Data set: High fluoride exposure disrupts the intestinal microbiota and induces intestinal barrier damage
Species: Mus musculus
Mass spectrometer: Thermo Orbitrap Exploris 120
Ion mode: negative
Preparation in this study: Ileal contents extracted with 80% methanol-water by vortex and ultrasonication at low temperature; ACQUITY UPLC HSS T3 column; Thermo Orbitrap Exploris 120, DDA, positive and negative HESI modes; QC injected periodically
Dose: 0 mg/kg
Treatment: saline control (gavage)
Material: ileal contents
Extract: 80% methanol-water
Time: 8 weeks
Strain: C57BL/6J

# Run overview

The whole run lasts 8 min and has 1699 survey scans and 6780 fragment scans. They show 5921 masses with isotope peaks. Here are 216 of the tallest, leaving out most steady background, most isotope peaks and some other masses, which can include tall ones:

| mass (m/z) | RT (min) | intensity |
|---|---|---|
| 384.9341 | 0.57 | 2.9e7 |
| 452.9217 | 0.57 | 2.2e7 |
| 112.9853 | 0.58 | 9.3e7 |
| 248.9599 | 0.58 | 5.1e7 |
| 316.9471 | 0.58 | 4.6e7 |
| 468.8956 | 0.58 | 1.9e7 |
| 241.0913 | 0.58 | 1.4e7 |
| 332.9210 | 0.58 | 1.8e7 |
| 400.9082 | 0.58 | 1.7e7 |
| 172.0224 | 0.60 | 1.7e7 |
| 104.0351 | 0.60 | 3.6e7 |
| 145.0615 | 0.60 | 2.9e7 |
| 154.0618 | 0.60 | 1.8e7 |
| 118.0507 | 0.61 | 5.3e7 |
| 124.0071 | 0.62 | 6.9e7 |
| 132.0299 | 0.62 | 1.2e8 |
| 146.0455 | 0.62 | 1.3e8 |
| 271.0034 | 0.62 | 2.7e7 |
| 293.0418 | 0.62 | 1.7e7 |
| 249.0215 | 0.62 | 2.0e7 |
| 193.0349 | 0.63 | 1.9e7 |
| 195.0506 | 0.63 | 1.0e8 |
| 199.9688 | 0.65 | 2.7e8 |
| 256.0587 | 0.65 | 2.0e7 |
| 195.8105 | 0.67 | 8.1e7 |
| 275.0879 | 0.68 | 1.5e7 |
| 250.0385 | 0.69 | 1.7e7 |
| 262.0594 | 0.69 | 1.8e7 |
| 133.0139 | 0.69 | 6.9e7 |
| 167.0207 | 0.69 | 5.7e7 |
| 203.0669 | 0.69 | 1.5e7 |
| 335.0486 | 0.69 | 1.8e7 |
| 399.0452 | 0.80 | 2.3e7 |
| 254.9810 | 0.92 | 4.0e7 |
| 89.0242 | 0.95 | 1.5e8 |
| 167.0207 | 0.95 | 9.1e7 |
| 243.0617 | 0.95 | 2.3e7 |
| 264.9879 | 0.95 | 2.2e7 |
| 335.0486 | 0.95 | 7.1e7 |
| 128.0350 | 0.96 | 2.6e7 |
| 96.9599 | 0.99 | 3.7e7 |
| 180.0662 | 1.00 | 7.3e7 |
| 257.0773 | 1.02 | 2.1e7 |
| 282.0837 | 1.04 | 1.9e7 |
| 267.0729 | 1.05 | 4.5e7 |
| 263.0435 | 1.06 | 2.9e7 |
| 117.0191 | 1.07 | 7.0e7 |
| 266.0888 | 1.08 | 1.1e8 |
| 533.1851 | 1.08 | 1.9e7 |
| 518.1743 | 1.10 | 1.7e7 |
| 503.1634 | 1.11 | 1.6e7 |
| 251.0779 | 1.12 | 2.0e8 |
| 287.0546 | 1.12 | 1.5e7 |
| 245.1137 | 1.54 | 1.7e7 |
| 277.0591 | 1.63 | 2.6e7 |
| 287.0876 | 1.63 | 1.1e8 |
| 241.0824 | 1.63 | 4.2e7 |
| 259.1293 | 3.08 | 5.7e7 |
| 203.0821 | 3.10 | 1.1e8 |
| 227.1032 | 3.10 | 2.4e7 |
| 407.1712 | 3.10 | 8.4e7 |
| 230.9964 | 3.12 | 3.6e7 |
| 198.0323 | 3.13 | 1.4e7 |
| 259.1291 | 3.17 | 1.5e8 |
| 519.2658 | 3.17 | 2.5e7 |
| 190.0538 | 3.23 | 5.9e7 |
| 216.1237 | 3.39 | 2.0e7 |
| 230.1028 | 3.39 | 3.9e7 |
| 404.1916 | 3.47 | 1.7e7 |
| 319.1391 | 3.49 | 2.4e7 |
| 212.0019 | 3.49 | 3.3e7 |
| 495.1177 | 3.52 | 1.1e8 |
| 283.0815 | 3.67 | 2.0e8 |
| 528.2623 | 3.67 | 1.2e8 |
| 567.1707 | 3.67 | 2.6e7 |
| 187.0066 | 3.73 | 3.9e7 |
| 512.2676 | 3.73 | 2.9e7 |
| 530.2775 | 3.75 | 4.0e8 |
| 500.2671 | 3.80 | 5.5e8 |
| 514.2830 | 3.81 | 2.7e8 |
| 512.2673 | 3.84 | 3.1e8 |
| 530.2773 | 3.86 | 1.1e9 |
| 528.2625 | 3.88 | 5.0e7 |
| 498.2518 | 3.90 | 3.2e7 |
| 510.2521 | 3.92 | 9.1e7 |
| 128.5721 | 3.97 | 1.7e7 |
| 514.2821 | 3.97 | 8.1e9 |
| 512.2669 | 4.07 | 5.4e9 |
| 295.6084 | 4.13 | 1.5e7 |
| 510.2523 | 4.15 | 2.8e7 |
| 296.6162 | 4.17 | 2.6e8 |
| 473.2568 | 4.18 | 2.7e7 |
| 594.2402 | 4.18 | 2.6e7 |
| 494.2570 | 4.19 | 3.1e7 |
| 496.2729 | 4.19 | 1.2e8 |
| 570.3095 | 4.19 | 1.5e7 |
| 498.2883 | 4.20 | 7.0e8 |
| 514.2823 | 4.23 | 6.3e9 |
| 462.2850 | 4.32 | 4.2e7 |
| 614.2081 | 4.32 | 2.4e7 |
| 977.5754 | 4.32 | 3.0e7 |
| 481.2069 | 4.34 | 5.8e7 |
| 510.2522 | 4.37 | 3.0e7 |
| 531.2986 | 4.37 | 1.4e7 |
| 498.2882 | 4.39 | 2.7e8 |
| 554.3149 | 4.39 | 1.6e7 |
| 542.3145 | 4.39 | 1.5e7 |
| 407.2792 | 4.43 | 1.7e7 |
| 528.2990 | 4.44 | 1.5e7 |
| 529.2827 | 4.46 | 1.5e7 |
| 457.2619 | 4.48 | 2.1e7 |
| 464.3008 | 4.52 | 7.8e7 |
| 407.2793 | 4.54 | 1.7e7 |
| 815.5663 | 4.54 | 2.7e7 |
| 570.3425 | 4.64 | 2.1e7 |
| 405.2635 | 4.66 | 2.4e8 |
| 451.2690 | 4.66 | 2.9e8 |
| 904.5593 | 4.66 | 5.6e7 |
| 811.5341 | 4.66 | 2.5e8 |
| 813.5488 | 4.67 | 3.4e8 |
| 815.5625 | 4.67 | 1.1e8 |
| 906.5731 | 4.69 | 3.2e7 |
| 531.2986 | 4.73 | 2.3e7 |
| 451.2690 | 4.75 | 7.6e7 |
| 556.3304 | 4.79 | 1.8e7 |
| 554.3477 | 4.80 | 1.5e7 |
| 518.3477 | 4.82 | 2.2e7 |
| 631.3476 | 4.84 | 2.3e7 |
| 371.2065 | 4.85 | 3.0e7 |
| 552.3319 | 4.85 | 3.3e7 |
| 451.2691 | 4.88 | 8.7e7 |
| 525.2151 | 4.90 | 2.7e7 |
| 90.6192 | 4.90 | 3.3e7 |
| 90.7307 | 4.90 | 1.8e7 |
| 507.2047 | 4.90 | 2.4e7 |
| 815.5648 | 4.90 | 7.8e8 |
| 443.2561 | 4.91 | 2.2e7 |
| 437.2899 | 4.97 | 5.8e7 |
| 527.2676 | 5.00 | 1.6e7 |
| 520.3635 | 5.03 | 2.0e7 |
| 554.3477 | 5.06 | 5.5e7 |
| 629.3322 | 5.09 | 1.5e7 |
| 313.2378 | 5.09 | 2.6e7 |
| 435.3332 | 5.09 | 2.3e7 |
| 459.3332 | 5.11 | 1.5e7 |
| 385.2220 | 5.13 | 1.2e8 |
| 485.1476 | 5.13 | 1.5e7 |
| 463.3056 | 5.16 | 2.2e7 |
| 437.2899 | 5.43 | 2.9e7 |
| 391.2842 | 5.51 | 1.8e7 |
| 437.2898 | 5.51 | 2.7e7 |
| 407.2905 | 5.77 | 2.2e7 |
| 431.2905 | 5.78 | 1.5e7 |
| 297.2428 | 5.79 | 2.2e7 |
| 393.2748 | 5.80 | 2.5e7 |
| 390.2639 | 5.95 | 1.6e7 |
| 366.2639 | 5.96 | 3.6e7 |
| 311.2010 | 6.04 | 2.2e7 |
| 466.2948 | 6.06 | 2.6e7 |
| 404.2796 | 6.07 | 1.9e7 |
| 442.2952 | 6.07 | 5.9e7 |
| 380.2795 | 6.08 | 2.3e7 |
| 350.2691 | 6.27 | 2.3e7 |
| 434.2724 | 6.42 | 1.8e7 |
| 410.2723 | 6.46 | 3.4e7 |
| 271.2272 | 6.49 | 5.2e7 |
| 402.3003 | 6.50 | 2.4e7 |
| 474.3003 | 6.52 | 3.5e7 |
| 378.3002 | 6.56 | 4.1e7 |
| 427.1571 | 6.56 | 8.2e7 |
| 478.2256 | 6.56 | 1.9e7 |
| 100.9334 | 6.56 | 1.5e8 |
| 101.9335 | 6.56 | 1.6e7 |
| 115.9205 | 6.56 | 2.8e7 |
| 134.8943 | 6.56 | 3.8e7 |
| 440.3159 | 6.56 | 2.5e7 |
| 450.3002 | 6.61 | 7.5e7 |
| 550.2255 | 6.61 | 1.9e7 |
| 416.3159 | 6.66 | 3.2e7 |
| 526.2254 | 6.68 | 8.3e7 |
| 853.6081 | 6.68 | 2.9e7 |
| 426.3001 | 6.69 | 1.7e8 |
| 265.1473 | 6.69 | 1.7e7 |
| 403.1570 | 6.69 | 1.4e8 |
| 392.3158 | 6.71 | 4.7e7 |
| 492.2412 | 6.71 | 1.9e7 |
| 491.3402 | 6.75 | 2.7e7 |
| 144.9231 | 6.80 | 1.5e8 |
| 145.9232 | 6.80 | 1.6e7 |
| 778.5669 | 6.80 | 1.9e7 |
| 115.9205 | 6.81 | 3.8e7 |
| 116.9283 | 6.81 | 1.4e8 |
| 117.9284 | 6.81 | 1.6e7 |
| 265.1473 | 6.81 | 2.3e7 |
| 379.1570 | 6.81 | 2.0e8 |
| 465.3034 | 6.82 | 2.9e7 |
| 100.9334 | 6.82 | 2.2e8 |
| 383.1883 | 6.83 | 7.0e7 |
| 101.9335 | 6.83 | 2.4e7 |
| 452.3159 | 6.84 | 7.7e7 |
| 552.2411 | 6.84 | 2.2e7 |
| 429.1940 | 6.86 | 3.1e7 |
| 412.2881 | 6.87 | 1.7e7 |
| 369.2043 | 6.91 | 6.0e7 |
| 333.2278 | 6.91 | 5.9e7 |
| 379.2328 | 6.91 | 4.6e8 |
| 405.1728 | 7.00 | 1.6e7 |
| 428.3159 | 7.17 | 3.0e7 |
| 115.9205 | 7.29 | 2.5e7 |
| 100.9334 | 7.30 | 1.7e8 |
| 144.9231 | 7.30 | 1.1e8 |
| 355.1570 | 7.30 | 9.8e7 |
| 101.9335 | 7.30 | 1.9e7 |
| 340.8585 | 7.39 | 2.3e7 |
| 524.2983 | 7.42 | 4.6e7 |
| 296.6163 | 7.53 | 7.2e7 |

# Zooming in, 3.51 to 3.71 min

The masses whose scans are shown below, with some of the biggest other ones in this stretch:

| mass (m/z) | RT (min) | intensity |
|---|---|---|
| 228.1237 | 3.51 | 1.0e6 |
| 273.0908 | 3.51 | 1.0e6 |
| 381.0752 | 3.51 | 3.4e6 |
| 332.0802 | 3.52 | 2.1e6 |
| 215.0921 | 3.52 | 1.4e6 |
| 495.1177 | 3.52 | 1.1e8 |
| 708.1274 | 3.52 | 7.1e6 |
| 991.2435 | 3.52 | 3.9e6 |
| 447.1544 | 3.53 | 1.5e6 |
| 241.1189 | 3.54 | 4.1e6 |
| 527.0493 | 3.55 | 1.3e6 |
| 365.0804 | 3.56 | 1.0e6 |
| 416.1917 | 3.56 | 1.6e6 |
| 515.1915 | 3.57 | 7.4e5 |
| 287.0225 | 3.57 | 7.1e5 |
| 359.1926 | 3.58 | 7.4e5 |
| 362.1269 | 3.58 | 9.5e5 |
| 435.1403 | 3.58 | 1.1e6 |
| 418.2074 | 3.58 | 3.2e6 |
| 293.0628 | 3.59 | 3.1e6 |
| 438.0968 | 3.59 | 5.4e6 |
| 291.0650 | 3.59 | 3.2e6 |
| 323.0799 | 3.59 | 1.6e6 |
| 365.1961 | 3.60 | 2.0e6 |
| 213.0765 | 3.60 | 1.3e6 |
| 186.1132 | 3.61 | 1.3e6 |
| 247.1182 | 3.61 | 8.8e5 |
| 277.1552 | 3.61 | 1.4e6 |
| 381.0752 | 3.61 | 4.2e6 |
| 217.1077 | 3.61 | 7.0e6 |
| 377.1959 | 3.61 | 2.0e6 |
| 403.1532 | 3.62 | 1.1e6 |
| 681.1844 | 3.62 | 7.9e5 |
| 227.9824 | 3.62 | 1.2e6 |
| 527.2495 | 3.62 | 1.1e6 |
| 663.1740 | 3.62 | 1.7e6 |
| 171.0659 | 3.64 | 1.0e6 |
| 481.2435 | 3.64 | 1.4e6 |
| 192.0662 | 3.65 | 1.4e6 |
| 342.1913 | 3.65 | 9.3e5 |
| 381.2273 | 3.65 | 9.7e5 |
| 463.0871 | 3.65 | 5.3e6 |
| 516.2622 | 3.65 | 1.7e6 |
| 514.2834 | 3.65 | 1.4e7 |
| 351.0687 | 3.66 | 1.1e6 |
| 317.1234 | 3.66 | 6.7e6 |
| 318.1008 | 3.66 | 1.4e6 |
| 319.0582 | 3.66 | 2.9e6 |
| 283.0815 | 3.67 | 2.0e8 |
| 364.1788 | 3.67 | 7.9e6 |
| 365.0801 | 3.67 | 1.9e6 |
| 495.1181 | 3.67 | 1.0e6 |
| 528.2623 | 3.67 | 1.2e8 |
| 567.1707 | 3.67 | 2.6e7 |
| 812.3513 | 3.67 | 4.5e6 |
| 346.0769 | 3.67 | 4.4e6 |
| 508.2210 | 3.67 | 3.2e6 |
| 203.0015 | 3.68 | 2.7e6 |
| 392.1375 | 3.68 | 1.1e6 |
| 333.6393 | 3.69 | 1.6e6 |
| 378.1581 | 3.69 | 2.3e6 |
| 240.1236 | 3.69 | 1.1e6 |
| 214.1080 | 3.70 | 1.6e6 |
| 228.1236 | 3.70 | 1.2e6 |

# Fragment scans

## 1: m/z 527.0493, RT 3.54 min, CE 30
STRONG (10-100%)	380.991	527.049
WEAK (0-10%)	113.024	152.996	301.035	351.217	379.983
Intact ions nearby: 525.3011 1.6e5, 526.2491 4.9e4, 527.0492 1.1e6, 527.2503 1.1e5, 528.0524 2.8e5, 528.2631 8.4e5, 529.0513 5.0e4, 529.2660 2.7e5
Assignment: Ion formula probably C21H19O14S-.
Structure candidates for C21H20O14S [M-H]-, most likely first:
  13% CC1OC(Oc2c(-c3ccc(O)c(OS(=O)(=O)O)c3)oc3cc(O)cc(O)c3c2=O)C(O)C(O)C1O
  87% not listed
Assigned peaks:
  527.049 precursor
  380.991 C15H9O10S-
  301.035 C15H9O7-

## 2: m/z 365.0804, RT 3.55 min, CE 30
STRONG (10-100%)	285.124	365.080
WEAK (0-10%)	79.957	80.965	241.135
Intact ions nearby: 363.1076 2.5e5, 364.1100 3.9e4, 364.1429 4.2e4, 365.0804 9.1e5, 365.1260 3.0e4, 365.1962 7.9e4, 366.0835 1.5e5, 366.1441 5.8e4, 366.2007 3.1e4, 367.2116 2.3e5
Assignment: Likely formula C16H18N2O6S ([M-H]-, ion C16H17N2O6S-).
Assigned peaks:
  365.080 precursor
  285.124 C16H17N2O3-

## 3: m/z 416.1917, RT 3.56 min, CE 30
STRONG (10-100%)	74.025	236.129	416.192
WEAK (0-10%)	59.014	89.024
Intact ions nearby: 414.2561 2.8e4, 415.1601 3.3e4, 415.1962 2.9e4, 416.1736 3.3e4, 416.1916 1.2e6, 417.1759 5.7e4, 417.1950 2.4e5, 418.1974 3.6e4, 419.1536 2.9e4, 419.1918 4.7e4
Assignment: Ion C19H30NO9-; neutral C19H31NO9, RDBE 5; structure open.
Assigned peaks:
  416.192 precursor
  236.129 C13H18NO3-
  89.024 C3H5O3-
  74.025 C2H4NO2-

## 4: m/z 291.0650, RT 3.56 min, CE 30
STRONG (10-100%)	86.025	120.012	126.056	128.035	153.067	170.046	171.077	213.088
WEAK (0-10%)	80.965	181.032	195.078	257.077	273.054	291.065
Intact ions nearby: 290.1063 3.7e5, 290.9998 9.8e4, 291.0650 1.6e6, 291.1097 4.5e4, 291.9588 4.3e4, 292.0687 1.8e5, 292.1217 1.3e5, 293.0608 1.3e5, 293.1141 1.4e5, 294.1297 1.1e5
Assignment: The ion is C10H15N2O6S-. Likely class: Carboxylic acids and derivatives.
Assigned peaks:
  291.065 precursor
  273.054 C10H13N2O5S-
  257.077 C10H13N2O6-
  213.088 C9H13N2O4-
  195.078 C9H11N2O3-
  171.077 C7H11N2O3-
  170.046 C7H8NO4-
  153.067 C7H9N2O2-
  128.035 C5H6NO3-
  126.056 C6H8NO2-
  120.012 C3H6NO2S-
  86.025 C3H4NO2-

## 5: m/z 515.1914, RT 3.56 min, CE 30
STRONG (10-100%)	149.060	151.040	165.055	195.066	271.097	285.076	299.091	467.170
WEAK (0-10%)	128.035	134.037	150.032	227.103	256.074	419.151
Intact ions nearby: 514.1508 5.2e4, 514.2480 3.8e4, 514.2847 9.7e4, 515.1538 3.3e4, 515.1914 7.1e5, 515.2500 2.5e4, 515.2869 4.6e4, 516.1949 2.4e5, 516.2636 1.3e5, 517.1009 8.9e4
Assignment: Tentatively COc1cc(C(O)C(CO)Oc2ccc(C(O)C(CO)c3ccc(O)c(OC)c3)cc2OC)ccc1O or a related isomer (C27H32O10, [M-H]-).
Structure candidates for C27H32O10 [M-H]-, most likely first:
  39% COc1cc(C(O)C(CO)Oc2ccc(C(O)C(CO)c3ccc(O)c(OC)c3)cc2OC)ccc1O
  61% not listed
Assigned peaks:
  467.170 C26H27O8-
  285.076 C16H13O5-
  271.097 C16H15O4-
  195.066 C10H11O4-
  165.055 C9H9O3-
  151.040 C8H7O3-
  149.060 C9H9O2-

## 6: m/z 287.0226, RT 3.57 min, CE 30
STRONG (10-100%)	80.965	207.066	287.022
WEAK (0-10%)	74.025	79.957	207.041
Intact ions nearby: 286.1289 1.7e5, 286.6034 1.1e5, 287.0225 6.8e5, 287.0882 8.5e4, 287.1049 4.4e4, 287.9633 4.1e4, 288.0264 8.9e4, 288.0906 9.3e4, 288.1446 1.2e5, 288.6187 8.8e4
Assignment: Likely formula C11H12O7S ([M-H]-, ion C11H11O7S-).
Structure candidates for C11H12O7S [M-H]-, most likely first:
  21% O=C1CCC(Cc2ccc(OS(=O)(=O)O)c(O)c2)O1
  12% O=C1CCC(Cc2ccc(O)c(OS(=O)(=O)O)c2)O1
  67% not listed
Assigned peaks:
  287.022 precursor
  207.066 C11H11O4-
  80.965 HO3S-

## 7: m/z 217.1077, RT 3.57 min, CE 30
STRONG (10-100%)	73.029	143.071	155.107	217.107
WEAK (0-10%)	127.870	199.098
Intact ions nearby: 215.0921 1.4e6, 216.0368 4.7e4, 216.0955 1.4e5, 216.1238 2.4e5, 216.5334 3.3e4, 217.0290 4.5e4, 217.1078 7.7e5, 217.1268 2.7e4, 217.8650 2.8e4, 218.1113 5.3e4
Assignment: The ion is C10H17O5-.
Assigned peaks:
  217.107 precursor
  199.098 C10H15O4-
  155.107 C9H15O2-
  143.071 C7H11O3-
  73.029 C3H5O2-

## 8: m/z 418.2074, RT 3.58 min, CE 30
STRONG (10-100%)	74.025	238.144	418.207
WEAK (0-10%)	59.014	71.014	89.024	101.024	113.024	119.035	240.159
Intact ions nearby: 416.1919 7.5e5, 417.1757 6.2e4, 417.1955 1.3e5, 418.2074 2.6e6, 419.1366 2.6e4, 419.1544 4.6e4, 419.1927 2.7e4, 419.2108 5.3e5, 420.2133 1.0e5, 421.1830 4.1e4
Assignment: Likely formula C19H33NO9 ([M-H]-, ion C19H32NO9-).
Assigned peaks:
  418.207 precursor
  240.159 C13H22NO3-
  238.144 C13H20NO3-
  119.035 C4H7O4-
  101.024 C4H5O3-
  89.024 C3H5O3-
  74.025 C2H4NO2-
  59.014 C2H3O2-

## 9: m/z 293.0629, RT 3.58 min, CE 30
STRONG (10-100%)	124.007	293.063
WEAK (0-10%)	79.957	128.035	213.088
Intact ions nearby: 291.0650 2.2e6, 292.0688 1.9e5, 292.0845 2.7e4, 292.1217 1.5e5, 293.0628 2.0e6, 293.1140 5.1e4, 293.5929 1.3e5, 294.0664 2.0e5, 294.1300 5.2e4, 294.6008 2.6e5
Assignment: Likely formula C10H18N2O4S2 ([M-H]-, ion C10H17N2O4S2-). Likely class: Carboxylic acids and derivatives.
Structure candidates for C10H18N2O4S2 [M-H]-, most likely first:
  41% CCC(C)C1=NC(C(=O)NCCS(=O)(=O)O)CS1
  59% not listed
Assigned peaks:
  293.063 precursor
  213.088 C9H13N2O4-
  128.035 C5H6NO3-
  124.007 C2H6NO3S-

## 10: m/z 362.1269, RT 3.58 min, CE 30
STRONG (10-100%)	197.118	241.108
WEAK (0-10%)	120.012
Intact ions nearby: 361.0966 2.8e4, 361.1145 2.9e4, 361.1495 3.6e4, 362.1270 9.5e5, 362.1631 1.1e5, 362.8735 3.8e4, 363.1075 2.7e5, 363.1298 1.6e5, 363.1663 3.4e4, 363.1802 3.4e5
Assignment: Candidate ion formulas, none certain: C15H24NO7S-, score 0.69. The first would be C15H25NO7S as [M-H]-. If C15H24NO7S-: assigned product ions: 241.108 C12H17O5-, 197.118 C11H17O3-.

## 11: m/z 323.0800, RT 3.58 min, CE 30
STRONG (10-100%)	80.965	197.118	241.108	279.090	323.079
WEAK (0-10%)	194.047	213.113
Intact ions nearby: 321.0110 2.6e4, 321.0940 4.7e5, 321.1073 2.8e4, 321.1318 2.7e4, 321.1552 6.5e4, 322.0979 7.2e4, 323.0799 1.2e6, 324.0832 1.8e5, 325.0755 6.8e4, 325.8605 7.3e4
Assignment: Likely formula C12H20O8S ([M-H]-, ion C12H19O8S-).
Assigned peaks:
  323.079 precursor
  279.090 C11H19O6S-
  241.108 C12H17O5-
  213.113 C11H17O4-
  197.118 C11H17O3-
  80.965 HO3S-

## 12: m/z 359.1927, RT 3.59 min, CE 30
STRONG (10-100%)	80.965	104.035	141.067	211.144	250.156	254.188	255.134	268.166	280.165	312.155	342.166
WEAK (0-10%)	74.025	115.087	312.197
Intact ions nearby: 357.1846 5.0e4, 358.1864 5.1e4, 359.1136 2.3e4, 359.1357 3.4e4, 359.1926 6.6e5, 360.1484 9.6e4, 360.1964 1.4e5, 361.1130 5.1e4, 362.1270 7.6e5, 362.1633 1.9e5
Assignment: Likely formula C15H28N4O6 ([M-H]-, ion C15H27N4O6-). Likely class: Carboxylic acids and derivatives.
Assigned peaks:
  342.166 C15H24N3O6-
  312.155 C14H22N3O5-
  280.165 C14H22N3O3-
  268.166 C13H22N3O3-
  255.134 C12H19N2O4-
  254.188 C13H24N3O2-
  250.156 C13H20N3O2-
  211.144 C11H19N2O2-
  141.067 C6H9N2O2-
  115.087 C5H11N2O-
  104.035 C3H6NO3-
  74.025 C2H4NO2-

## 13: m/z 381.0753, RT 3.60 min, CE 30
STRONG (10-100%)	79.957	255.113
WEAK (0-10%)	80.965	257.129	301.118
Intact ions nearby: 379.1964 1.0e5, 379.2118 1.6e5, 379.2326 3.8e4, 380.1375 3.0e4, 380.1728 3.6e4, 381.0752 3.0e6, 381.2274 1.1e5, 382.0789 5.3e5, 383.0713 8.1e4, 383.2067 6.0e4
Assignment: Best formula C16H18N2O7S as [M-H]-; not identified further.
Assigned peaks:
  301.118 C16H17N2O4-
  257.129 C15H17N2O2-
  255.113 C15H15N2O2-
  80.965 HO3S-

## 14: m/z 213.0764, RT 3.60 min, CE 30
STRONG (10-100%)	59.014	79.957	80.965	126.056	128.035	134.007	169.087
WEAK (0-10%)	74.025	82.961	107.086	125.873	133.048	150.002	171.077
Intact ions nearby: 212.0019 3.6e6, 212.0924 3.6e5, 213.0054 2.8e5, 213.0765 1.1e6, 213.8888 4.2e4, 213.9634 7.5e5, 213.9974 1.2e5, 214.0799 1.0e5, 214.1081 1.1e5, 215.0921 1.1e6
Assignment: Likely formula C10H14O5 ([M-H]-, ion C10H13O5-).
Assigned peaks:
  169.087 C9H13O3-
  107.086 C8H11-
  59.014 C2H3O2-

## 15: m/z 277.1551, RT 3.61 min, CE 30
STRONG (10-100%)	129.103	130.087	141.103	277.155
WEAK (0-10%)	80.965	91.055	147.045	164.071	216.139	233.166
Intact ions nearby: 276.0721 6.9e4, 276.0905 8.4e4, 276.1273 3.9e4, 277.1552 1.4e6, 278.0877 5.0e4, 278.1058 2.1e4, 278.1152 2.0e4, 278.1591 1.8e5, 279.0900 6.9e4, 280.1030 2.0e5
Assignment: H-Ile-Phe, CCC(C)C(N)C(=O)NC(Cc1ccccc1)C(=O)O or a close isomer (C15H22N2O3, [M-H]-). Likely class: Carboxylic acids and derivatives.
Assigned peaks:
  277.155 precursor
  233.166 C14H21N2O-
  216.139 C14H18NO-
  164.071 C9H10NO2-
  147.045 C9H7O2-
  141.103 C7H13N2O-
  130.087 C6H12NO2-
  129.103 C6H13N2O-
  91.055 C7H7-

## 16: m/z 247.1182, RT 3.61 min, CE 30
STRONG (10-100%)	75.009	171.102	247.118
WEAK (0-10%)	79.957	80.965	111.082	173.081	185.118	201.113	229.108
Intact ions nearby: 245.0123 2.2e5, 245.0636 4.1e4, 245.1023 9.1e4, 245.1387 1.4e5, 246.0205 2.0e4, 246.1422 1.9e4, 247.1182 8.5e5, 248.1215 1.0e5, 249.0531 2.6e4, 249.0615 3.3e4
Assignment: [M-H]- of C11H20O6; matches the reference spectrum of C(CCCCCC(=O)O)CC(O)C(O)C(=O)O. Shorthand FA 11:1;O4. Belongs to Organic acids and derivatives > Hydroxy acids and derivatives.
Assigned peaks:
  247.118 precursor
  229.108 C11H17O5-
  201.113 C10H17O4-
  185.118 C10H17O3-
  171.102 C9H15O3-
  75.009 C2H3O3-

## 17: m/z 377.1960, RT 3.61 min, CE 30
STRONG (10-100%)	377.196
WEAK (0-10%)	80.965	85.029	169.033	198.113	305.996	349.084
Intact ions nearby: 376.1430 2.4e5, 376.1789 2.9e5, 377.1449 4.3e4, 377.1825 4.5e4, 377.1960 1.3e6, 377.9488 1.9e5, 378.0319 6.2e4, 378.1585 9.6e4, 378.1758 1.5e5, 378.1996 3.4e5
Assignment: Ion formula probably C21H29O6-. This scan alone may not settle the call.

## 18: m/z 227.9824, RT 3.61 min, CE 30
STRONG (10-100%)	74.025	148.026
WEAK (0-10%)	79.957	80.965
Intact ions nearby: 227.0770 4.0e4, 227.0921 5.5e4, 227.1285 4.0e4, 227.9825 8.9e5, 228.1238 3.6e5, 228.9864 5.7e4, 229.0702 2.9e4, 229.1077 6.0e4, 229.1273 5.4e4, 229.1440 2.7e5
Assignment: Losses from the precursor: SO3 to 148.026.

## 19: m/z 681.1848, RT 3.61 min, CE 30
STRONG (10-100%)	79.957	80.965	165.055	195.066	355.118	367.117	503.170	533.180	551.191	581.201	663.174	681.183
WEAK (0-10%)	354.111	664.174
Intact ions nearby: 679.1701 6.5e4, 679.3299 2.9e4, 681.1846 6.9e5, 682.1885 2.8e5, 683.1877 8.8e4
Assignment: Ion formula probably C31H37O15S-. Another ion of the same compound would help confirm this.
Assigned peaks:
  681.183 precursor
  663.174 C31H35O14S-
  581.201 C31H33O11-
  551.191 C30H31O10-
  533.180 C30H29O9-
  503.170 C29H27O8-
  367.117 C21H19O6-
  355.118 C20H19O6-
  195.066 C10H11O4-
  165.055 C9H9O3-
  80.965 HO3S-

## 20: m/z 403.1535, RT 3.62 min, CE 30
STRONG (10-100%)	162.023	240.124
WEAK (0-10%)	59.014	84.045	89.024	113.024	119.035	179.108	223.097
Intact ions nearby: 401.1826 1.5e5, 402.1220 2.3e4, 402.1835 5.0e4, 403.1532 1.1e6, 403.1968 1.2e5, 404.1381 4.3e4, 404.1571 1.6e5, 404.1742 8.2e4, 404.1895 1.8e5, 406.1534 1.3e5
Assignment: Candidate ion formulas, none certain: C17H27N2O7S-, score 0.81. The first would be C17H28N2O7S as [M-H]-. If C17H27N2O7S-: fragment formulas: 240.124 C12H18NO4-, 223.097 C12H15O4-, 179.108 C11H15O2-, 162.023 C5H8NO3S-, 89.024 C3H5O3-, 84.045 C4H6NO-.

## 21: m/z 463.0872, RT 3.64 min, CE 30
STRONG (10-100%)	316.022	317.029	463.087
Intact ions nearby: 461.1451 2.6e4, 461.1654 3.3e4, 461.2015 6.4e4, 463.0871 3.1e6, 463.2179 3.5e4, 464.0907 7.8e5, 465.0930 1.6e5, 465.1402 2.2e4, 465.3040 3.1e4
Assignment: [M-H]- of C21H20O12; probably Myricitrin, CC1OC(Oc2c(-c3cc(O)c(O)c(O)c3)oc3cc(O)cc(O)c3c2=O)C(O)C(O)C1O or a near isomer. Likely class: Flavonoids.
Structure candidates for C21H20O12 [M-H]-, most likely first:
  22% Myricitrin, CC1OC(Oc2c(-c3cc(O)c(O)c(O)c3)oc3cc(O)cc(O)c3c2=O)C(O)C(O)C1O
  6% CC1OC(Oc2c(-c3ccc(O)c(O)c3)oc3cc(O)c(O)c(O)c3c2=O)C(O)C(O)C1O
  72% not listed
Assigned peaks:
  463.087 precursor
  317.029 C15H9O8-
  316.022 C15H8O8-•

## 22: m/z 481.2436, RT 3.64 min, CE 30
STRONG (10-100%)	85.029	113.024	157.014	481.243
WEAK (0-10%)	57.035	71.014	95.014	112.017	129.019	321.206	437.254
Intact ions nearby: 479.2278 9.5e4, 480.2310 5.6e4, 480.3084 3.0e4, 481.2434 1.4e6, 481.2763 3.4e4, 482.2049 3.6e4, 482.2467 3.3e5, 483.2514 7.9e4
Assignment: The ion is C25H37O9-.
Assigned peaks:
  481.243 precursor
  437.254 C24H37O7-
  321.206 C19H29O4-
  157.014 C6H5O5-
  129.019 C5H5O4-
  113.024 C5H5O3-
  85.029 C4H5O2-
  57.035 C3H5O-

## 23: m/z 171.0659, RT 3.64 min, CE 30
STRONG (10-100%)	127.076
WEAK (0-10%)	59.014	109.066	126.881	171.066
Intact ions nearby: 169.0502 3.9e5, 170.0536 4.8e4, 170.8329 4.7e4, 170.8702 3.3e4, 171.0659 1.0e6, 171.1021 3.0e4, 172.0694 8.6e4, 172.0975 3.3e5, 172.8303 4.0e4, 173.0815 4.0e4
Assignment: The ion is C8H11O4-. Another ion of the same compound would help confirm this.
Assigned peaks:
  171.066 precursor
  127.076 C7H11O2-
  109.066 C7H9O-

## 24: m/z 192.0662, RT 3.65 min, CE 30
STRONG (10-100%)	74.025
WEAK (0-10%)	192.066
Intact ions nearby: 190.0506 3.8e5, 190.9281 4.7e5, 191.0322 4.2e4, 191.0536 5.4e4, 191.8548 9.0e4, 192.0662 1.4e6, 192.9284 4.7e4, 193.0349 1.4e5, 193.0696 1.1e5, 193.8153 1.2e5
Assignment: Ion formula probably C10H10NO3-.
Structure candidates for C10H11NO3 [M-H]-, most likely first:
  14% Phenylacetylglycine, O=C(O)CNC(=O)Cc1ccccc1
  86% not listed
Assigned peaks:
  192.066 precursor
  74.025 C2H4NO2-

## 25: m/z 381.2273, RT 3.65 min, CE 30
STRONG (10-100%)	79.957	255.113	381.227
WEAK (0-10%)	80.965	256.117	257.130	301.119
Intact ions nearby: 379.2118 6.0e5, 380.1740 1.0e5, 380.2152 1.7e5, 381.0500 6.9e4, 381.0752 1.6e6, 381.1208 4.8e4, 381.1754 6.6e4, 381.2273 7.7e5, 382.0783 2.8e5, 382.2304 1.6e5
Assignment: Ion formula probably C21H33O6-. Another ion of the same compound would help confirm this. Some main peaks are unassigned, so the spectrum may be mixed. The spectrum may be mixed.

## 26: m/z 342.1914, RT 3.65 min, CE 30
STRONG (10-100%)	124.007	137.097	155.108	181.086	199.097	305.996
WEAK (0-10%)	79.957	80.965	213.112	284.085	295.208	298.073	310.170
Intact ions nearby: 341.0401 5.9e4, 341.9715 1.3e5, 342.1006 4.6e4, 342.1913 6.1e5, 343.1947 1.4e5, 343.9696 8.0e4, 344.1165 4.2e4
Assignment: [M-H]- of CAR 10:2;O2, C17H29NO6.
Assigned peaks:
  213.112 C11H17O4-
  199.097 C10H15O4-
  181.086 C10H13O3-
  155.108 C9H15O2-
  137.097 C9H13O-

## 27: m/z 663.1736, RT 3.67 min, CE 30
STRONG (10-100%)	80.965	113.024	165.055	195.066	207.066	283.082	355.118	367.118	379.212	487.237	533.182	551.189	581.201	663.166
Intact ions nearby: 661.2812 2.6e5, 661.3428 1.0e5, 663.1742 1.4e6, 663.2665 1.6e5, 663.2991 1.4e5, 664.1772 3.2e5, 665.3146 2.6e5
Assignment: Likely formula C31H36O14S ([M-H]-, ion C31H35O14S-).
Assigned peaks:
  663.166 precursor
  581.201 C31H33O11-
  367.118 C21H19O6-
  355.118 C20H19O6-
  283.082 C13H15O7-
  207.066 C11H11O4-
  195.066 C10H11O4-
  165.055 C9H9O3-
  113.024 C5H5O3-
  80.965 HO3S-

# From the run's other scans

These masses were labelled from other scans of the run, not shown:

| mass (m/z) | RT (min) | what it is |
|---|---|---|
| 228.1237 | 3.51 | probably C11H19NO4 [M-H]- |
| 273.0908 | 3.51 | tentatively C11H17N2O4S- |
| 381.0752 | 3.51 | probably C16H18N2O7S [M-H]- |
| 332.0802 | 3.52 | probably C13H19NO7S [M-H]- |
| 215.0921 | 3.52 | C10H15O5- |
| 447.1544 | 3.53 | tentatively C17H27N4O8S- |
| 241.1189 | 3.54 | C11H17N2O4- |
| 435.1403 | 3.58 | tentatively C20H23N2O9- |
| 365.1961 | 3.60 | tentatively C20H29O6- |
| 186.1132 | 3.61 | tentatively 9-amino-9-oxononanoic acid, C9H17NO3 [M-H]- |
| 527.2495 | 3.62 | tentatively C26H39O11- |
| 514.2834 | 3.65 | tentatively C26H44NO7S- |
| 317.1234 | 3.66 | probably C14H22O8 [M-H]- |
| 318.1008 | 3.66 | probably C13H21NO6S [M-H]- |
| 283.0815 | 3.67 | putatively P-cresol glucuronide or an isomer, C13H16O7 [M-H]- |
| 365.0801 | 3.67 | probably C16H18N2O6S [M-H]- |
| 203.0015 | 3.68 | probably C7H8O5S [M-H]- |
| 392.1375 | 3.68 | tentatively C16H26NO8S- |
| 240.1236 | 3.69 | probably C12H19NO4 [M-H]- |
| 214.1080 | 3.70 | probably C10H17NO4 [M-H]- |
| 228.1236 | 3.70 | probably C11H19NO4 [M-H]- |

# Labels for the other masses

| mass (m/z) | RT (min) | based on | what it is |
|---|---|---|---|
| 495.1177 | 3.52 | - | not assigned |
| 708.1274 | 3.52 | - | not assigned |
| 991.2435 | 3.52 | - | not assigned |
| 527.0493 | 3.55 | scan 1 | tentatively C21H19O14S- |
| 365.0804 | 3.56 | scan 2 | probably C16H18N2O6S [M-H]- |
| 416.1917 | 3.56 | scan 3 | C19H30NO9- |
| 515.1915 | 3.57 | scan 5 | tentatively COc1cc(C(O)C(CO)Oc2ccc(C(O)C(CO)c3ccc(O)c(OC)c3)cc2OC)ccc1O or an isomer, C27H32O10 [M-H]- |
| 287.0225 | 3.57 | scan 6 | probably C11H12O7S [M-H]- |
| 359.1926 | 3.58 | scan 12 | probably C15H28N4O6 [M-H]- |
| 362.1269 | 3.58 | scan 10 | not assigned |
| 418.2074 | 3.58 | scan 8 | probably C19H33NO9 [M-H]- |
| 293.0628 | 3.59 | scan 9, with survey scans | probably an isotope peak of 291.0650, and not the ion that its scan alone suggests |
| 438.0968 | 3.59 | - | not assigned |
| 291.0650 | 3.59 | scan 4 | C10H15N2O6S- |
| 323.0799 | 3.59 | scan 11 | probably C12H20O8S [M-H]- |
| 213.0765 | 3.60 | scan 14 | probably C10H14O5 [M-H]- |
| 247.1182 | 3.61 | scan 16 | putatively O=C(O)CCCCCCCC(O)C(O)C(=O)O, C11H20O6 [M-H]- |
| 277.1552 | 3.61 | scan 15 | H-Ile-Phe or an isomer, C15H22N2O3 [M-H]- |
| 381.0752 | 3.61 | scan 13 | probably C16H18N2O7S [M-H]- |
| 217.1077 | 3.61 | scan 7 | C10H17O5- |
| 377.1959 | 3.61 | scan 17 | tentatively C21H29O6- |
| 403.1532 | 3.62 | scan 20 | not assigned |
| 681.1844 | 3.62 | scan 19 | tentatively C31H37O15S- |
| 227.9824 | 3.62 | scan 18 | not assigned |
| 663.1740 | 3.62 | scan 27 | probably C31H36O14S [M-H]- |
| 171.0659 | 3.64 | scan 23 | probably C8H11O4- |
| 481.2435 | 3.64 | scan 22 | C25H37O9- |
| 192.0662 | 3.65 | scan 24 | tentatively C10H10NO3- |
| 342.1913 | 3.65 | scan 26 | CAR 10:2;O2, C17H29NO6 [M-H]- |
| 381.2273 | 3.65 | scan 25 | tentatively C21H33O6- (the spectrum may be mixed) |
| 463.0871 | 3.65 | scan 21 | likely Myricitrin or an isomer, C21H20O12 [M-H]- |
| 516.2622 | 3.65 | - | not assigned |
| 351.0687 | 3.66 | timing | probably [M-H+HCOONa]- of the molecule that gives 283.0815 (putatively P-cresol glucuronide or an isomer) |
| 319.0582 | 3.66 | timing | probably [M+Cl]- of the molecule that gives 283.0815 (putatively P-cresol glucuronide or an isomer) |
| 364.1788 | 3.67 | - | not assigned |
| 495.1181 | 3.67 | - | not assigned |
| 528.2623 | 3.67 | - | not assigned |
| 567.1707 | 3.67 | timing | probably [2M-H]- of the molecule that gives 283.0815 (putatively P-cresol glucuronide or an isomer) |
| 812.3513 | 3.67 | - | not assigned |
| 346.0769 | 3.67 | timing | probably [M+NO3]- of the molecule that gives 283.0815 (putatively P-cresol glucuronide or an isomer) |
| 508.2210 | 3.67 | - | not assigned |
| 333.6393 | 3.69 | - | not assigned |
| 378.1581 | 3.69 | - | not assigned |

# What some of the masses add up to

- At 3.67 min, 5 masses probably come from one molecule, putatively P-cresol glucuronide or an isomer (C13H16O7): 283.0815 [M-H]-, 319.0582 [M+Cl]-, 346.0769 [M+NO3]-, 351.0687 [M-H+HCOONa]- and 567.1707 [2M-H]-.